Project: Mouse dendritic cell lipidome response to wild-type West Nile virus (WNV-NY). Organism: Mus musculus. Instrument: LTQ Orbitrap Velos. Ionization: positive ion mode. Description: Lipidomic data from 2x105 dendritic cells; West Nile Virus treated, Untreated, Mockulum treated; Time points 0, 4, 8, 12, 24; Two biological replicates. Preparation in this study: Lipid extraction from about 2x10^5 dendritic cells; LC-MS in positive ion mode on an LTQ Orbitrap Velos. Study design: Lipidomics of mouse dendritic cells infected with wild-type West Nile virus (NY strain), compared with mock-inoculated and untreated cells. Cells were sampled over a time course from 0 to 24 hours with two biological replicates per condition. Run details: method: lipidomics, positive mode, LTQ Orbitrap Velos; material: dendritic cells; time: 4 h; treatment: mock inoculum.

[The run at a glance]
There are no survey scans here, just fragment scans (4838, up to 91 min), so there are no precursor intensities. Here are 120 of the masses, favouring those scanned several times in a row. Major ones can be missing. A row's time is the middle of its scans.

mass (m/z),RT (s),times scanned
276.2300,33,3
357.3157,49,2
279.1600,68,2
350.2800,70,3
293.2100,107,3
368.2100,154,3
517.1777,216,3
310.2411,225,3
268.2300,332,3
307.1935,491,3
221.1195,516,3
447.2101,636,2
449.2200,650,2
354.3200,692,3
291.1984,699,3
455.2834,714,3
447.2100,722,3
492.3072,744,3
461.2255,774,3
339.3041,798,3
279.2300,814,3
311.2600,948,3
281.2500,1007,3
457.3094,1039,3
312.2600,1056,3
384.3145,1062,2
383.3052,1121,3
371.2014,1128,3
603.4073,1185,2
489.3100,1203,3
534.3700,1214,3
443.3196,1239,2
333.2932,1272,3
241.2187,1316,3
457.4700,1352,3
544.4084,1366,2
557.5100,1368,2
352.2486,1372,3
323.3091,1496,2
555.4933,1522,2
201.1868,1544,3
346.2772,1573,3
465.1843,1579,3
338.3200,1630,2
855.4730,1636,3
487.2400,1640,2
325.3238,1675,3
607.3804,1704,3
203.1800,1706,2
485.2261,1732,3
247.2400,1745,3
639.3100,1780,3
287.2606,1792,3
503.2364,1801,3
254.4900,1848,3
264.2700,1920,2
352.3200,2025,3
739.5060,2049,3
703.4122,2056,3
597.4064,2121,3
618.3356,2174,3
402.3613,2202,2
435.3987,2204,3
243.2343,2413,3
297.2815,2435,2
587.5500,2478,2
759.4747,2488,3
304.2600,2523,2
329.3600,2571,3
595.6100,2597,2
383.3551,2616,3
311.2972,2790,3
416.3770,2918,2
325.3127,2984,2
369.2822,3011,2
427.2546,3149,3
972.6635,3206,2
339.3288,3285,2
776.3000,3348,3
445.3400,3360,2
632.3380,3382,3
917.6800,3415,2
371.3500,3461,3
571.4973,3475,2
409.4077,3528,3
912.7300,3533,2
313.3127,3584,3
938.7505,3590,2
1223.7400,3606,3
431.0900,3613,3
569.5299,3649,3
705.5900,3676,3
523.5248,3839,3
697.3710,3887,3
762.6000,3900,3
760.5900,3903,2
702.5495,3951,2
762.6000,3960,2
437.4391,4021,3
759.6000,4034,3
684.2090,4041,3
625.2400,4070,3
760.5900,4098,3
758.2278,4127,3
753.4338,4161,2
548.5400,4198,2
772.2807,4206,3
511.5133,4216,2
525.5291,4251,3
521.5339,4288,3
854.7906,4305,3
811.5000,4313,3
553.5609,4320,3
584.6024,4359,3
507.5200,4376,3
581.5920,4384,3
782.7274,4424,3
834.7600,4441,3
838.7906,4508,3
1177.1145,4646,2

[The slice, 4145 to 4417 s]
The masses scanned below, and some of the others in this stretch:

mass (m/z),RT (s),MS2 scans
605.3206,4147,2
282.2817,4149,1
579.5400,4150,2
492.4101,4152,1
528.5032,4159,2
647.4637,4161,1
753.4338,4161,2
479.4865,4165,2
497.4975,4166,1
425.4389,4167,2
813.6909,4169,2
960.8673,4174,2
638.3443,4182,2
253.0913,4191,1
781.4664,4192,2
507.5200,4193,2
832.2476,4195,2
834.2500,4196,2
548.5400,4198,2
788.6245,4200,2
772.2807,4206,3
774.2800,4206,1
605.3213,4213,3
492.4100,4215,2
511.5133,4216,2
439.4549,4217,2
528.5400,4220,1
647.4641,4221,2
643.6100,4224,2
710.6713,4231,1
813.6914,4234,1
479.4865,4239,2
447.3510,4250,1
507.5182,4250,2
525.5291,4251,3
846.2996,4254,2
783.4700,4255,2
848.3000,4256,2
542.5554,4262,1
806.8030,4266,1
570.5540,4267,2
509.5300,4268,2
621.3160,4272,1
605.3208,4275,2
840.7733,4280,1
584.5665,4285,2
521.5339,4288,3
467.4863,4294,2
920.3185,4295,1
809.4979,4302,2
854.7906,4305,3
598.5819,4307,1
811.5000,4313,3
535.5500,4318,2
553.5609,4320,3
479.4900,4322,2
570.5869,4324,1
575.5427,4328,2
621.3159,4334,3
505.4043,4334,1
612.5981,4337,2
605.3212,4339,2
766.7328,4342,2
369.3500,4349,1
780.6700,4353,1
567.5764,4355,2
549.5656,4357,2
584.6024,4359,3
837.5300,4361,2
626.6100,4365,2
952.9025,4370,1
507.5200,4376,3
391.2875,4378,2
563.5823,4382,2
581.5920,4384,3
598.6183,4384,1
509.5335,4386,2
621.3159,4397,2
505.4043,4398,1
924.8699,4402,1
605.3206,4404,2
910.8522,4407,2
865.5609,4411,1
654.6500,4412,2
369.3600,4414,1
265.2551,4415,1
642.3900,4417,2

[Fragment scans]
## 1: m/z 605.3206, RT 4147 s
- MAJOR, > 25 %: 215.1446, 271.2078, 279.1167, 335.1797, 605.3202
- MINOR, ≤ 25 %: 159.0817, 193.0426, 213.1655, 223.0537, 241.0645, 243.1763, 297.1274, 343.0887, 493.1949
Level 3: C33H50O6P2 | [M+H]+ | Bis (2,4-di-tert-butylphenyl) pentaerythritol diphosphite or isomer | c1cc(OP2OCC3(COP(Oc4ccc(C(C)(C)C)cc4C(C)(C)C)OC3)CO2)c(C(C)(C)C)cc1C(C)(C)C.
Peaks: 605.3202 = C33H51O6P2+ (precursor) | 335.1797 = C19H28O3P+ | 279.1167 = C15H20O3P+ | 271.2078 = C19H27O+ | 243.1763 = C17H23O+ | 223.0537 = C11H12O3P+ | 215.1446 = C15H19O+ | 213.1655 = C16H21+ | 159.0817 = C11H11O+

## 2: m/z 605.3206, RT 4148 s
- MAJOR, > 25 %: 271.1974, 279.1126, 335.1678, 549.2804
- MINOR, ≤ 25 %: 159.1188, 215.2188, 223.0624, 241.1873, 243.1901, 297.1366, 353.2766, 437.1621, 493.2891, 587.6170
C33H51O6P2+; most likely C33H50O6P2 as [M+H]+. No structure assigned. This scan alone may not settle the call. Confidence 0.76.
Peaks: 335.1678 = C22H23O3+ | 159.1188 = C12H15+

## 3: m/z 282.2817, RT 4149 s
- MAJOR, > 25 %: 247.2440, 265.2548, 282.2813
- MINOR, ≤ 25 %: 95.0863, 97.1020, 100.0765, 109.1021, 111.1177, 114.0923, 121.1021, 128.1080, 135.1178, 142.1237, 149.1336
The ion is C18H36NO+. Confidence 1.00. Likely class: Fatty Acyls.
Peaks: 282.2813 = C18H36NO+ (precursor) | 265.2548 = C18H33O+ loss of NH3 | 247.2440 = C18H31+ loss of H2O + NH3 | 149.1336 = C11H17+ | 142.1237 = C8H16NO+ | 135.1178 = C10H15+ | 128.1080 = C7H14NO+ | 121.1021 = C9H13+ | 114.0923 = C6H12NO+ | 111.1177 = C8H15+ | 109.1021 = C8H13+ | 100.0765 = C5H10NO+ | 97.1020 = C7H13+ | 95.0863 = C7H11+

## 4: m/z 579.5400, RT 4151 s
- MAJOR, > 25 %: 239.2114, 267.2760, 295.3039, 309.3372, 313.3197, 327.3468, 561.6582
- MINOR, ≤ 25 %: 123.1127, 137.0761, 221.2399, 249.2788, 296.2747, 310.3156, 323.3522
The ion is C37H71O4+. This scan alone may not settle the call.

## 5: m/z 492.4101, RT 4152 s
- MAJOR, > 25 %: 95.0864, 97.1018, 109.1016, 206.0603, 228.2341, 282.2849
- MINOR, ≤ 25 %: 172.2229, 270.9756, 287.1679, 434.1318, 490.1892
Low-mass fragments fit 109.1016 C8H13+, 97.1018 C7H13+, 95.0864 C7H11+. Ranked ion formulas (unconfirmed): C30H54NO4+ 0.41. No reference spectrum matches.

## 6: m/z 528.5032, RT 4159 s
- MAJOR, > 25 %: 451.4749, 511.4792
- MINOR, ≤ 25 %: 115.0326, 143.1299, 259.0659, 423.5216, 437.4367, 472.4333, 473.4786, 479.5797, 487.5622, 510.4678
Ion formula probably C32H66NO4+. This scan alone may not settle the call.

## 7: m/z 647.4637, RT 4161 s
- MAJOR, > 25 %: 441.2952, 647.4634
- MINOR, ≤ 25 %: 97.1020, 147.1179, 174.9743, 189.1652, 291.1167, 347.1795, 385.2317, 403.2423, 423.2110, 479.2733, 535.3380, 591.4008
[M+H]+ of C42H63O3P; a weak lead is Irgafos 168, CC(C)(C)c1ccc(OP(Oc2ccc(C(C)(C)C)cc2C(C)(C)C)Oc2ccc(C(C)(C)C)cc2C(C)(C)C)c(C(C)(C)C)c1 or something close to it. Confidence 0.60. Likely class: Benzene and substituted derivatives.
Possible structures for C42H63O3P [M+H]+ (probability): Irgafos 168, CC(C)(C)c1ccc(OP(Oc2ccc(C(C)(C)C)cc2C(C)(C)C)Oc2ccc(C(C)(C)C)cc2C(C)(C)C)c(C(C)(C)C)c1 (32%) | tris(3,5-ditert-butylphenyl) phosphite, CC(C)(C)c1cc(OP(Oc2cc(C(C)(C)C)cc(C(C)(C)C)c2)Oc2cc(C(C)(C)C)cc(C(C)(C)C)c2)cc(C(C)(C)C)c1 (4%) | something else (64%)
Peaks: 647.4634 = C42H64O3P+ (precursor) | 591.4008 = C38H56O3P+ loss of C4H8 | 479.2733 = C30H40O3P+ | 423.2110 = C26H32O3P+ | 403.2423 = C24H36O3P+ | 347.1795 = C20H28O3P+ | 291.1167 = C16H20O3P+ | 189.1652 = C14H21+ | 147.1179 = C11H15+

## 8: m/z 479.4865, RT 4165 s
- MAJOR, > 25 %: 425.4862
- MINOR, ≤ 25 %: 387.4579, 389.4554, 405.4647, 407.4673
Ion formula probably C32H63O2+. Another ion of the same compound would help confirm this. Much of the strong signal is not assigned to this ion.

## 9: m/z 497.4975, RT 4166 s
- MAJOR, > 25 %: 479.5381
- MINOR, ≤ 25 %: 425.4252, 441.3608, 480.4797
Ion formula probably C32H65O3+. This scan alone may not settle the call. Much of the strong signal is not assigned to this ion.

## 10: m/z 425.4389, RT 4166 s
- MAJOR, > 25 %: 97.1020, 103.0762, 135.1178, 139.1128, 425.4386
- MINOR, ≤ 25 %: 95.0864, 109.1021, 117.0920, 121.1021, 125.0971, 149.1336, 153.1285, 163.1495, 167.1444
The ion is C28H57O2+. Confidence 0.98.
Peaks: 425.4386 = C28H57O2+ (precursor) | 167.1444 = C11H19O+ | 163.1495 = C12H19+ | 153.1285 = C10H17O+ | 149.1336 = C11H17+ | 139.1128 = C9H15O+ | 135.1178 = C10H15+ | 125.0971 = C8H13O+ | 121.1021 = C9H13+ | 117.0920 = C6H13O2+ | 109.1021 = C8H13+ | 103.0762 = C5H11O2+ | 97.1020 = C7H13+ | 95.0864 = C7H11+

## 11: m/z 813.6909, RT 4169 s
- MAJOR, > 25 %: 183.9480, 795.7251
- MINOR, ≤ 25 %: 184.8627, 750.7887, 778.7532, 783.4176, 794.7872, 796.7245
Ion formula probably C47H94N2O6P+. This scan alone may not settle the call. Much of the strong signal is not assigned to this ion.

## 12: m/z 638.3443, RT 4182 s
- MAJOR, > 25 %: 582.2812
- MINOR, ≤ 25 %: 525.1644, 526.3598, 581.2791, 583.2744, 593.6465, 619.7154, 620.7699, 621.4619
Precursor loses C4H8 to 582.2812. Ranked ion formulas (unconfirmed): C29H52NO14+ 0.10. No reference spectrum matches.

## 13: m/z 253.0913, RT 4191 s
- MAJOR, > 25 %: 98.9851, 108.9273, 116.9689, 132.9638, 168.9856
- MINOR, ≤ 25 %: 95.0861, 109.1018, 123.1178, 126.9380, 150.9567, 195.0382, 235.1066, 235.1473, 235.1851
Low-mass fragments fit 123.1178 C9H15+, 109.1018 C8H13+, 95.0861 C7H11+. No confident formula. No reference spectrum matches.

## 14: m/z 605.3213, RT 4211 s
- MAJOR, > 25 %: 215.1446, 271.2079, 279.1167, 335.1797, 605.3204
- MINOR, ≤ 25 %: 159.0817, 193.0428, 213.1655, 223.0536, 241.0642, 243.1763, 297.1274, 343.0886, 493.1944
C33H50O6P2, [M+H]+: Bis (2,4-di-tert-butylphenyl) pentaerythritol diphosphite or an isomer (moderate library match). CC(C)(C)c1ccc(OP2OCC3(CO2)COP(Oc2ccc(C(C)(C)C)cc2C(C)(C)C)OC3)c(C(C)(C)C)c1.
Peaks: 605.3204 = C33H51O6P2+ (precursor) | 335.1797 = C19H28O3P+ | 279.1167 = C15H20O3P+ | 271.2079 = C19H27O+ | 243.1763 = C17H23O+ | 223.0536 = C11H12O3P+ | 215.1446 = C15H19O+ | 213.1655 = C16H21+ | 159.0817 = C11H11O+

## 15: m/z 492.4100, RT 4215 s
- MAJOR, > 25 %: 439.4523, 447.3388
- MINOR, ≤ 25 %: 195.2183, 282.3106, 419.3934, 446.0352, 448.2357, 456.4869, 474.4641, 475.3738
Ranked ion formulas (unconfirmed): C30H54NO4+ 0.30. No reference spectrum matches.

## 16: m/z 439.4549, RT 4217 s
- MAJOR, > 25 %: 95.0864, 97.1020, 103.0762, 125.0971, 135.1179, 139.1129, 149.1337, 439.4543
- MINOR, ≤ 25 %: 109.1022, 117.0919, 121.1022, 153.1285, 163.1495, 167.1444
C29H59O2+; most likely C29H58O2 as [M+H]+. No structure assigned. Confidence 0.95. Likely class: Fatty Acyls.
Possible structures for C29H58O2 [M+H]+ (probability): Methyl octacosanoate, CCCCCCCCCCCCCCCCCCCCCCCCCCCC(=O)OC (24%) | ethyl heptacosanoate, CCCCCCCCCCCCCCCCCCCCCCCCCCC(=O)OCC (4%) | pentyl tetracosanoate, CCCCCCCCCCCCCCCCCCCCCCCC(=O)OCCCCC (4%) | something else (68%)
Peaks: 439.4543 = C29H59O2+ (precursor) | 167.1444 = C11H19O+ | 163.1495 = C12H19+ | 153.1285 = C10H17O+ | 149.1337 = C11H17+ | 139.1129 = C9H15O+ | 135.1179 = C10H15+ | 125.0971 = C8H13O+ | 121.1022 = C9H13+ | 117.0919 = C6H13O2+ | 109.1022 = C8H13+ | 103.0762 = C5H11O2+ | 97.1020 = C7H13+ | 95.0864 = C7H11+

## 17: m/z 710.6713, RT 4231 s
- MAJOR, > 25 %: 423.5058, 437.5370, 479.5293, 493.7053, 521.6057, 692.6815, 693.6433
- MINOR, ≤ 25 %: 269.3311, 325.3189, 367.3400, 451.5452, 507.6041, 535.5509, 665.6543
Ion formula probably C44H88NO5+.

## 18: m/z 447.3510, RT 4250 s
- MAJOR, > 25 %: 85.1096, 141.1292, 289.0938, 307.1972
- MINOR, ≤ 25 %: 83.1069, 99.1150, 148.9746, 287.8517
Ion formula probably C28H47O4+. Much of the strong signal is not assigned to this ion.

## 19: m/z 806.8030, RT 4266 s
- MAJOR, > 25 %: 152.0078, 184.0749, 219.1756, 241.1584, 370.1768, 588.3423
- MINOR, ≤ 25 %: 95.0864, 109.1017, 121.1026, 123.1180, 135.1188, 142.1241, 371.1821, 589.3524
Low-mass fragments fit 142.1241 C8H16NO+, 123.1180 C9H15+, 121.1026 C9H13+, 109.1017 C8H13+, 95.0864 C7H11+. No confident formula. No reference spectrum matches.

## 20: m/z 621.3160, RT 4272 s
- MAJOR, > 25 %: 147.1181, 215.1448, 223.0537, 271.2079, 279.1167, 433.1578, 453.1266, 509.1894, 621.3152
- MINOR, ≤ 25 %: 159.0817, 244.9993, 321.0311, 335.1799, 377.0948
C33H51O7P2+; most likely C33H50O7P2 as [M+H]+. No structure assigned. Confidence 0.95. Likely class: Benzene and substituted derivatives.
Peaks: 621.3152 = C33H51O7P2+ (precursor) | 509.1894 = C25H35O7P2+ | 453.1266 = C21H27O7P2+ | 433.1578 = C19H31O7P2+ | 377.0948 = C15H23O7P2+ | 335.1799 = C19H28O3P+ | 321.0311 = C11H15O7P2+ | 279.1167 = C15H20O3P+ | 271.2079 = C19H27O+ | 244.9993 = C5H11O7P2+ | 223.0537 = C11H12O3P+ | 215.1448 = C15H19O+ | 159.0817 = C11H11O+ | 147.1181 = C11H15+

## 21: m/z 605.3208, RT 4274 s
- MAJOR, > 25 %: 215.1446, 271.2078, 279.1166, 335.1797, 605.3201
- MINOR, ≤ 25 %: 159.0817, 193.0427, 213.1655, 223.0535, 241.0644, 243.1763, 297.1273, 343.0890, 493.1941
Neutral formula C33H50O6P2 ([M+H]+); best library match Bis (2,4-di-tert-butylphenyl) pentaerythritol diphosphite, SMILES CC(C)(C)c1ccc(OP2OCC3(CO2)COP(Oc2ccc(C(C)(C)C)cc2C(C)(C)C)OC3)c(C(C)(C)C)c1.
Peaks: 605.3201 = C33H51O6P2+ (precursor) | 335.1797 = C19H28O3P+ | 279.1166 = C15H20O3P+ | 271.2078 = C19H27O+ | 243.1763 = C17H23O+ | 223.0535 = C11H12O3P+ | 215.1446 = C15H19O+ | 213.1655 = C16H21+ | 159.0817 = C11H11O+

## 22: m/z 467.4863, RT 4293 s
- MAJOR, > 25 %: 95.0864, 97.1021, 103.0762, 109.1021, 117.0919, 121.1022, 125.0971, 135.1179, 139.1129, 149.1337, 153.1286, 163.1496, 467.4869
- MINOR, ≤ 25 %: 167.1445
C31H63O2+; most likely C31H62O2 as [M+H]+. No structure assigned. Confidence 0.76. Likely class: Fatty Acyls.
Possible structures for C31H62O2 [M+H]+ (probability): Methyl triacontanoate, CCCCCCCCCCCCCCCCCCCCCCCCCCCCCC(=O)OC (12%) | something else (88%)
Peaks: 467.4869 = C31H63O2+ (precursor) | 167.1445 = C11H19O+ | 163.1496 = C12H19+ | 153.1286 = C10H17O+ | 149.1337 = C11H17+ | 139.1129 = C9H15O+ | 135.1179 = C10H15+ | 125.0971 = C8H13O+ | 121.1022 = C9H13+ | 117.0919 = C6H13O2+ | 109.1021 = C8H13+ | 103.0762 = C5H11O2+ | 97.1021 = C7H13+ | 95.0864 = C7H11+

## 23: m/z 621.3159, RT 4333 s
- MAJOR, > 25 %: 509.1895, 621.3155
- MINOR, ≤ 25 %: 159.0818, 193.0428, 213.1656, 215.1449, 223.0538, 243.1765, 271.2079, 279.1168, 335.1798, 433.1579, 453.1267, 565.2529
C33H51O7P2+; most likely C33H50O7P2 as [M+H]+. No structure assigned. Confidence 0.96. Likely class: Benzene and substituted derivatives.
Peaks: 621.3155 = C33H51O7P2+ (precursor) | 565.2529 = C29H43O7P2+ loss of C4H8 | 509.1895 = C25H35O7P2+ | 453.1267 = C21H27O7P2+ | 433.1579 = C19H31O7P2+ | 335.1798 = C19H28O3P+ | 279.1168 = C15H20O3P+ | 271.2079 = C19H27O+ | 243.1765 = C17H23O+ | 223.0538 = C11H12O3P+ | 215.1449 = C15H19O+ | 213.1656 = C16H21+ | 159.0818 = C11H11O+

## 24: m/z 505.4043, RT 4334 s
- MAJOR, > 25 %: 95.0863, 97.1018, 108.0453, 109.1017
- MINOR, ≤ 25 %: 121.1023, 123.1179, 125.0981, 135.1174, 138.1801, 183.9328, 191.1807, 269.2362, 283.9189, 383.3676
Ranked ion formulas (unconfirmed): C30H53N2O4+ 0.84. The first would be C30H52N2O4 as [M+H]+. Under C30H53N2O4+: assigned product ions: 383.3676 C23H47N2O2+, 191.1807 C14H23+, 135.1174 C10H15+, 125.0981 C8H13O+, 123.1179 C9H15+, 121.1023 C9H13+, 109.1017 C8H13+, 108.0453 C6H6NO+, 97.1018 C7H13+, 95.0863 C7H11+. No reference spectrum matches.

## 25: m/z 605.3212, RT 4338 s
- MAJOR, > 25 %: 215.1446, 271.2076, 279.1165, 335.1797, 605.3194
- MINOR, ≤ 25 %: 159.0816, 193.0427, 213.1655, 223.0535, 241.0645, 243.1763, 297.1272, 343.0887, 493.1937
Formula C33H50O6P2, ion [M+H]+. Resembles Bis (2,4-di-tert-butylphenyl) pentaerythritol diphosphite (CC(C)(C)c1ccc(OP2OCC3(CO2)COP(Oc2ccc(C(C)(C)C)cc2C(C)(C)C)OC3)c(C(C)(C)C)c1) but not peak for peak; possibly an isomer.
Peaks: 605.3194 = C33H51O6P2+ (precursor) | 335.1797 = C19H28O3P+ | 279.1165 = C15H20O3P+ | 271.2076 = C19H27O+ | 243.1763 = C17H23O+ | 223.0535 = C11H12O3P+ | 215.1446 = C15H19O+ | 213.1655 = C16H21+ | 159.0816 = C11H11O+

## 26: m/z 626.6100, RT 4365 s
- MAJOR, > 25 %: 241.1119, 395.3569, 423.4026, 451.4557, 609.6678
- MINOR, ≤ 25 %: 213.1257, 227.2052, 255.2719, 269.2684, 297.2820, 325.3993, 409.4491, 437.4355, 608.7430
Likely inorganic or metal-containing ion. This scan alone may not settle the call. Confidence 0.78.

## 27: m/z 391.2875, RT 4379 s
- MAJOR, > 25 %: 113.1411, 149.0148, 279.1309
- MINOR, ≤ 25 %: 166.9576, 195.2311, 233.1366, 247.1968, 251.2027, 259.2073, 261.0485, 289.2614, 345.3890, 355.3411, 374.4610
Ion formula probably C24H39O4+. Much of the strong signal is not assigned to this ion.

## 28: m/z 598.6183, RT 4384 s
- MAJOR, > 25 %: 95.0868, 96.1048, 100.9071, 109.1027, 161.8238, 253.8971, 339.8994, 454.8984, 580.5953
Ion formula probably C38H80NO3+.

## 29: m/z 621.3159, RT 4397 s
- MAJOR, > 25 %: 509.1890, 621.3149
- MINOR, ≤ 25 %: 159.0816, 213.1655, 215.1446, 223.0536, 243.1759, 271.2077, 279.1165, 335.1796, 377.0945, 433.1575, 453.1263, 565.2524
C33H51O7P2+; most likely C33H50O7P2 as [M+H]+. No structure assigned. Confidence 0.96. Likely class: Benzene and substituted derivatives.
Peaks: 621.3149 = C33H51O7P2+ (precursor) | 565.2524 = C29H43O7P2+ loss of C4H8 | 509.1890 = C25H35O7P2+ | 453.1263 = C21H27O7P2+ | 433.1575 = C19H31O7P2+ | 377.0945 = C15H23O7P2+ | 335.1796 = C19H28O3P+ | 279.1165 = C15H20O3P+ | 271.2077 = C19H27O+ | 243.1759 = C17H23O+ | 223.0536 = C11H12O3P+ | 215.1446 = C15H19O+ | 213.1655 = C16H21+ | 159.0816 = C11H11O+

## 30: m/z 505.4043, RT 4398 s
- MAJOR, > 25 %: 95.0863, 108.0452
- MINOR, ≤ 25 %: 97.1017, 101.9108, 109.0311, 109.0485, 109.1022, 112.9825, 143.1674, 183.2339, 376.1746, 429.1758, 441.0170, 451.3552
Ion formula probably C30H53N2O4+. Confidence 0.63.
Peaks: 451.3552 = C26H47N2O4+ loss of C4H6 | 109.1022 = C8H13+ | 108.0452 = C6H6NO+ | 97.1017 = C7H13+ | 95.0863 = C7H11+

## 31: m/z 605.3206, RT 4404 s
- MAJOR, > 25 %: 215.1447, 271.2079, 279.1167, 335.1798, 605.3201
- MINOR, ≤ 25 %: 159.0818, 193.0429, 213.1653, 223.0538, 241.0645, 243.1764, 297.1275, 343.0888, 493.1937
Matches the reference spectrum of Bis (2,4-di-tert-butylphenyl) pentaerythritol diphosphite. Formula C33H50O6P2, ion [M+H]+, structure O(c1ccc(C(C)(C)C)cc1C(C)(C)C)P1OCC2(COP(Oc3ccc(C(C)(C)C)cc3C(C)(C)C)OC2)CO1.
Peaks: 605.3201 = C33H51O6P2+ (precursor) | 335.1798 = C19H28O3P+ | 279.1167 = C15H20O3P+ | 271.2079 = C19H27O+ | 243.1764 = C17H23O+ | 223.0538 = C11H12O3P+ | 215.1447 = C15H19O+ | 213.1653 = C16H21+ | 159.0818 = C11H11O+

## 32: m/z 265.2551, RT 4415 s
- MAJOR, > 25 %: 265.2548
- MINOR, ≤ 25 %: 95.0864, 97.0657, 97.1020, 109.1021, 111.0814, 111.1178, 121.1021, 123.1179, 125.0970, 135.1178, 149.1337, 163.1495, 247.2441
The ion is C18H33O+. Confidence 1.00. Likely class: Fatty Acyls.
Peaks: 265.2548 = C18H33O+ (precursor) | 247.2441 = C18H31+ loss of H2O | 163.1495 = C12H19+ | 149.1337 = C11H17+ | 135.1178 = C10H15+ | 125.0970 = C8H13O+ | 123.1179 = C9H15+ | 121.1021 = C9H13+ | 111.1178 = C8H15+ | 111.0814 = C7H11O+ | 109.1021 = C8H13+ | 97.1020 = C7H13+ | 97.0657 = C6H9O+ | 95.0864 = C7H11+

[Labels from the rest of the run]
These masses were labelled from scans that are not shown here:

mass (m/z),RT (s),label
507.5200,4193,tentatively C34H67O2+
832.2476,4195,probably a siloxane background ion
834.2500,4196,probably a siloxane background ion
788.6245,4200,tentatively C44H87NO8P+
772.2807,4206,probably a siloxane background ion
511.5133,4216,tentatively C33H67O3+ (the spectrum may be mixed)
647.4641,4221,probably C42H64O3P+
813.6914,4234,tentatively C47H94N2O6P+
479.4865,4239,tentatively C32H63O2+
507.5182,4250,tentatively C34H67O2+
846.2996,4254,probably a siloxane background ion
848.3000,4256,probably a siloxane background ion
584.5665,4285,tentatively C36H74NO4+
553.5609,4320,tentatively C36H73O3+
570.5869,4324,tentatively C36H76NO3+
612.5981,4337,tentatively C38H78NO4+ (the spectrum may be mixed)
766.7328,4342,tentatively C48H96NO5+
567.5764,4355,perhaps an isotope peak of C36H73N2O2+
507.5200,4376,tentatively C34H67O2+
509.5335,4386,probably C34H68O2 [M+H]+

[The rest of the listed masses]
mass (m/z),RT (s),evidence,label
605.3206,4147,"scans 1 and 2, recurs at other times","tentatively Bis (2,4-di-tert-butylphenyl) pentaerythritol diphosphite or an isomer, C33H50O6P2 [M+H]+, usually a lab contaminant (perhaps background, or a peak's tail)"
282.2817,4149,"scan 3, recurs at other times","C18H36NO+ (perhaps background, or a peak's tail)"
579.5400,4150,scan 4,probably C37H71O4+
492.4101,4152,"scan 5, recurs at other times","not assigned (perhaps background, or a peak's tail)"
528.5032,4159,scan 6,tentatively C32H66NO4+
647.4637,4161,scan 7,"tentatively Irgafos 168 or an isomer, C42H63O3P [M+H]+, usually a lab contaminant"
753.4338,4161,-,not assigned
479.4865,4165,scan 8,tentatively C32H63O2+ (the spectrum may be mixed)
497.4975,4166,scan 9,tentatively C32H65O3+ (the spectrum may be mixed)
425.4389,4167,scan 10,C28H57O2+
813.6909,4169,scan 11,tentatively C47H94N2O6P+ (the spectrum may be mixed)
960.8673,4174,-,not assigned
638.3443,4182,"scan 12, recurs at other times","not assigned (perhaps background, or a peak's tail)"
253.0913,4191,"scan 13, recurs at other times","not assigned (perhaps background, or a peak's tail)"
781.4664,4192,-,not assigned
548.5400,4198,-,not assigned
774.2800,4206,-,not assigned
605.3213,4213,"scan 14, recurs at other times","tentatively Bis (2,4-di-tert-butylphenyl) pentaerythritol diphosphite or an isomer, C33H50O6P2 [M+H]+, usually a lab contaminant (perhaps background, or a peak's tail)"
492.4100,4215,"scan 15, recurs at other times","not assigned (perhaps background, or a peak's tail)"
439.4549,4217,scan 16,probably C29H58O2 [M+H]+
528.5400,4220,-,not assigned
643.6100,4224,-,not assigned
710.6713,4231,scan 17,tentatively C44H88NO5+
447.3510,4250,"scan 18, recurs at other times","tentatively C28H47O4+ (the spectrum may be mixed) (perhaps background, or a peak's tail)"
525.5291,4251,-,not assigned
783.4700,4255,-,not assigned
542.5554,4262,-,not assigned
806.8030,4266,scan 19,not assigned
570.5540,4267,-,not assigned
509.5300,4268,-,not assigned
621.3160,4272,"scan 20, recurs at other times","probably C33H50O7P2 [M+H]+ (perhaps background, or a peak's tail)"
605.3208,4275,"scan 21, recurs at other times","putatively Bis (2,4-di-tert-butylphenyl) pentaerythritol diphosphite, C33H50O6P2 [M+H]+, usually a lab contaminant (perhaps background, or a peak's tail)"
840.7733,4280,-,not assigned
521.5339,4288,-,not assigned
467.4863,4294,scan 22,probably C31H62O2 [M+H]+
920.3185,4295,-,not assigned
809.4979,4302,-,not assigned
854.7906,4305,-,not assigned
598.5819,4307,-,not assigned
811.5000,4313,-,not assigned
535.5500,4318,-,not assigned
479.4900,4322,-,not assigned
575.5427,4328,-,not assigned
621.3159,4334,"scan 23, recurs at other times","probably C33H50O7P2 [M+H]+ (perhaps background, or a peak's tail)"
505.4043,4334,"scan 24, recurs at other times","not assigned (perhaps background, or a peak's tail)"
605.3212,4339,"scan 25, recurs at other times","tentatively Bis (2,4-di-tert-butylphenyl) pentaerythritol diphosphite or an isomer, C33H50O6P2 [M+H]+, usually a lab contaminant (perhaps background, or a peak's tail)"
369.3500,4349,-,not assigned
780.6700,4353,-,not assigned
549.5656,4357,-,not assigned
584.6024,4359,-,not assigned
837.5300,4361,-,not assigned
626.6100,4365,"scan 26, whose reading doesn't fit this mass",not assigned
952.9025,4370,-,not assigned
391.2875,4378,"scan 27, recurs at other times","tentatively C24H39O4+ (the spectrum may be mixed) (perhaps background, or a peak's tail)"
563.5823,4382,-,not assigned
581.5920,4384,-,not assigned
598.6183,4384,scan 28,tentatively C38H80NO3+
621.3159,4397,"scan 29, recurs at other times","probably C33H50O7P2 [M+H]+ (perhaps background, or a peak's tail)"
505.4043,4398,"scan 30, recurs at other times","tentatively C30H53N2O4+ (perhaps background, or a peak's tail)"
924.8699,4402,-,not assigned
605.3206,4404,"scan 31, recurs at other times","putatively Bis (2,4-di-tert-butylphenyl) pentaerythritol diphosphite, C33H50O6P2 [M+H]+, usually a lab contaminant (perhaps background, or a peak's tail)"
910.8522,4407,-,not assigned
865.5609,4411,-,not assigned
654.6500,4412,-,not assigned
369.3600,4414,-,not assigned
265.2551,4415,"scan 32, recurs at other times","C18H33O+ (perhaps background, or a peak's tail)"
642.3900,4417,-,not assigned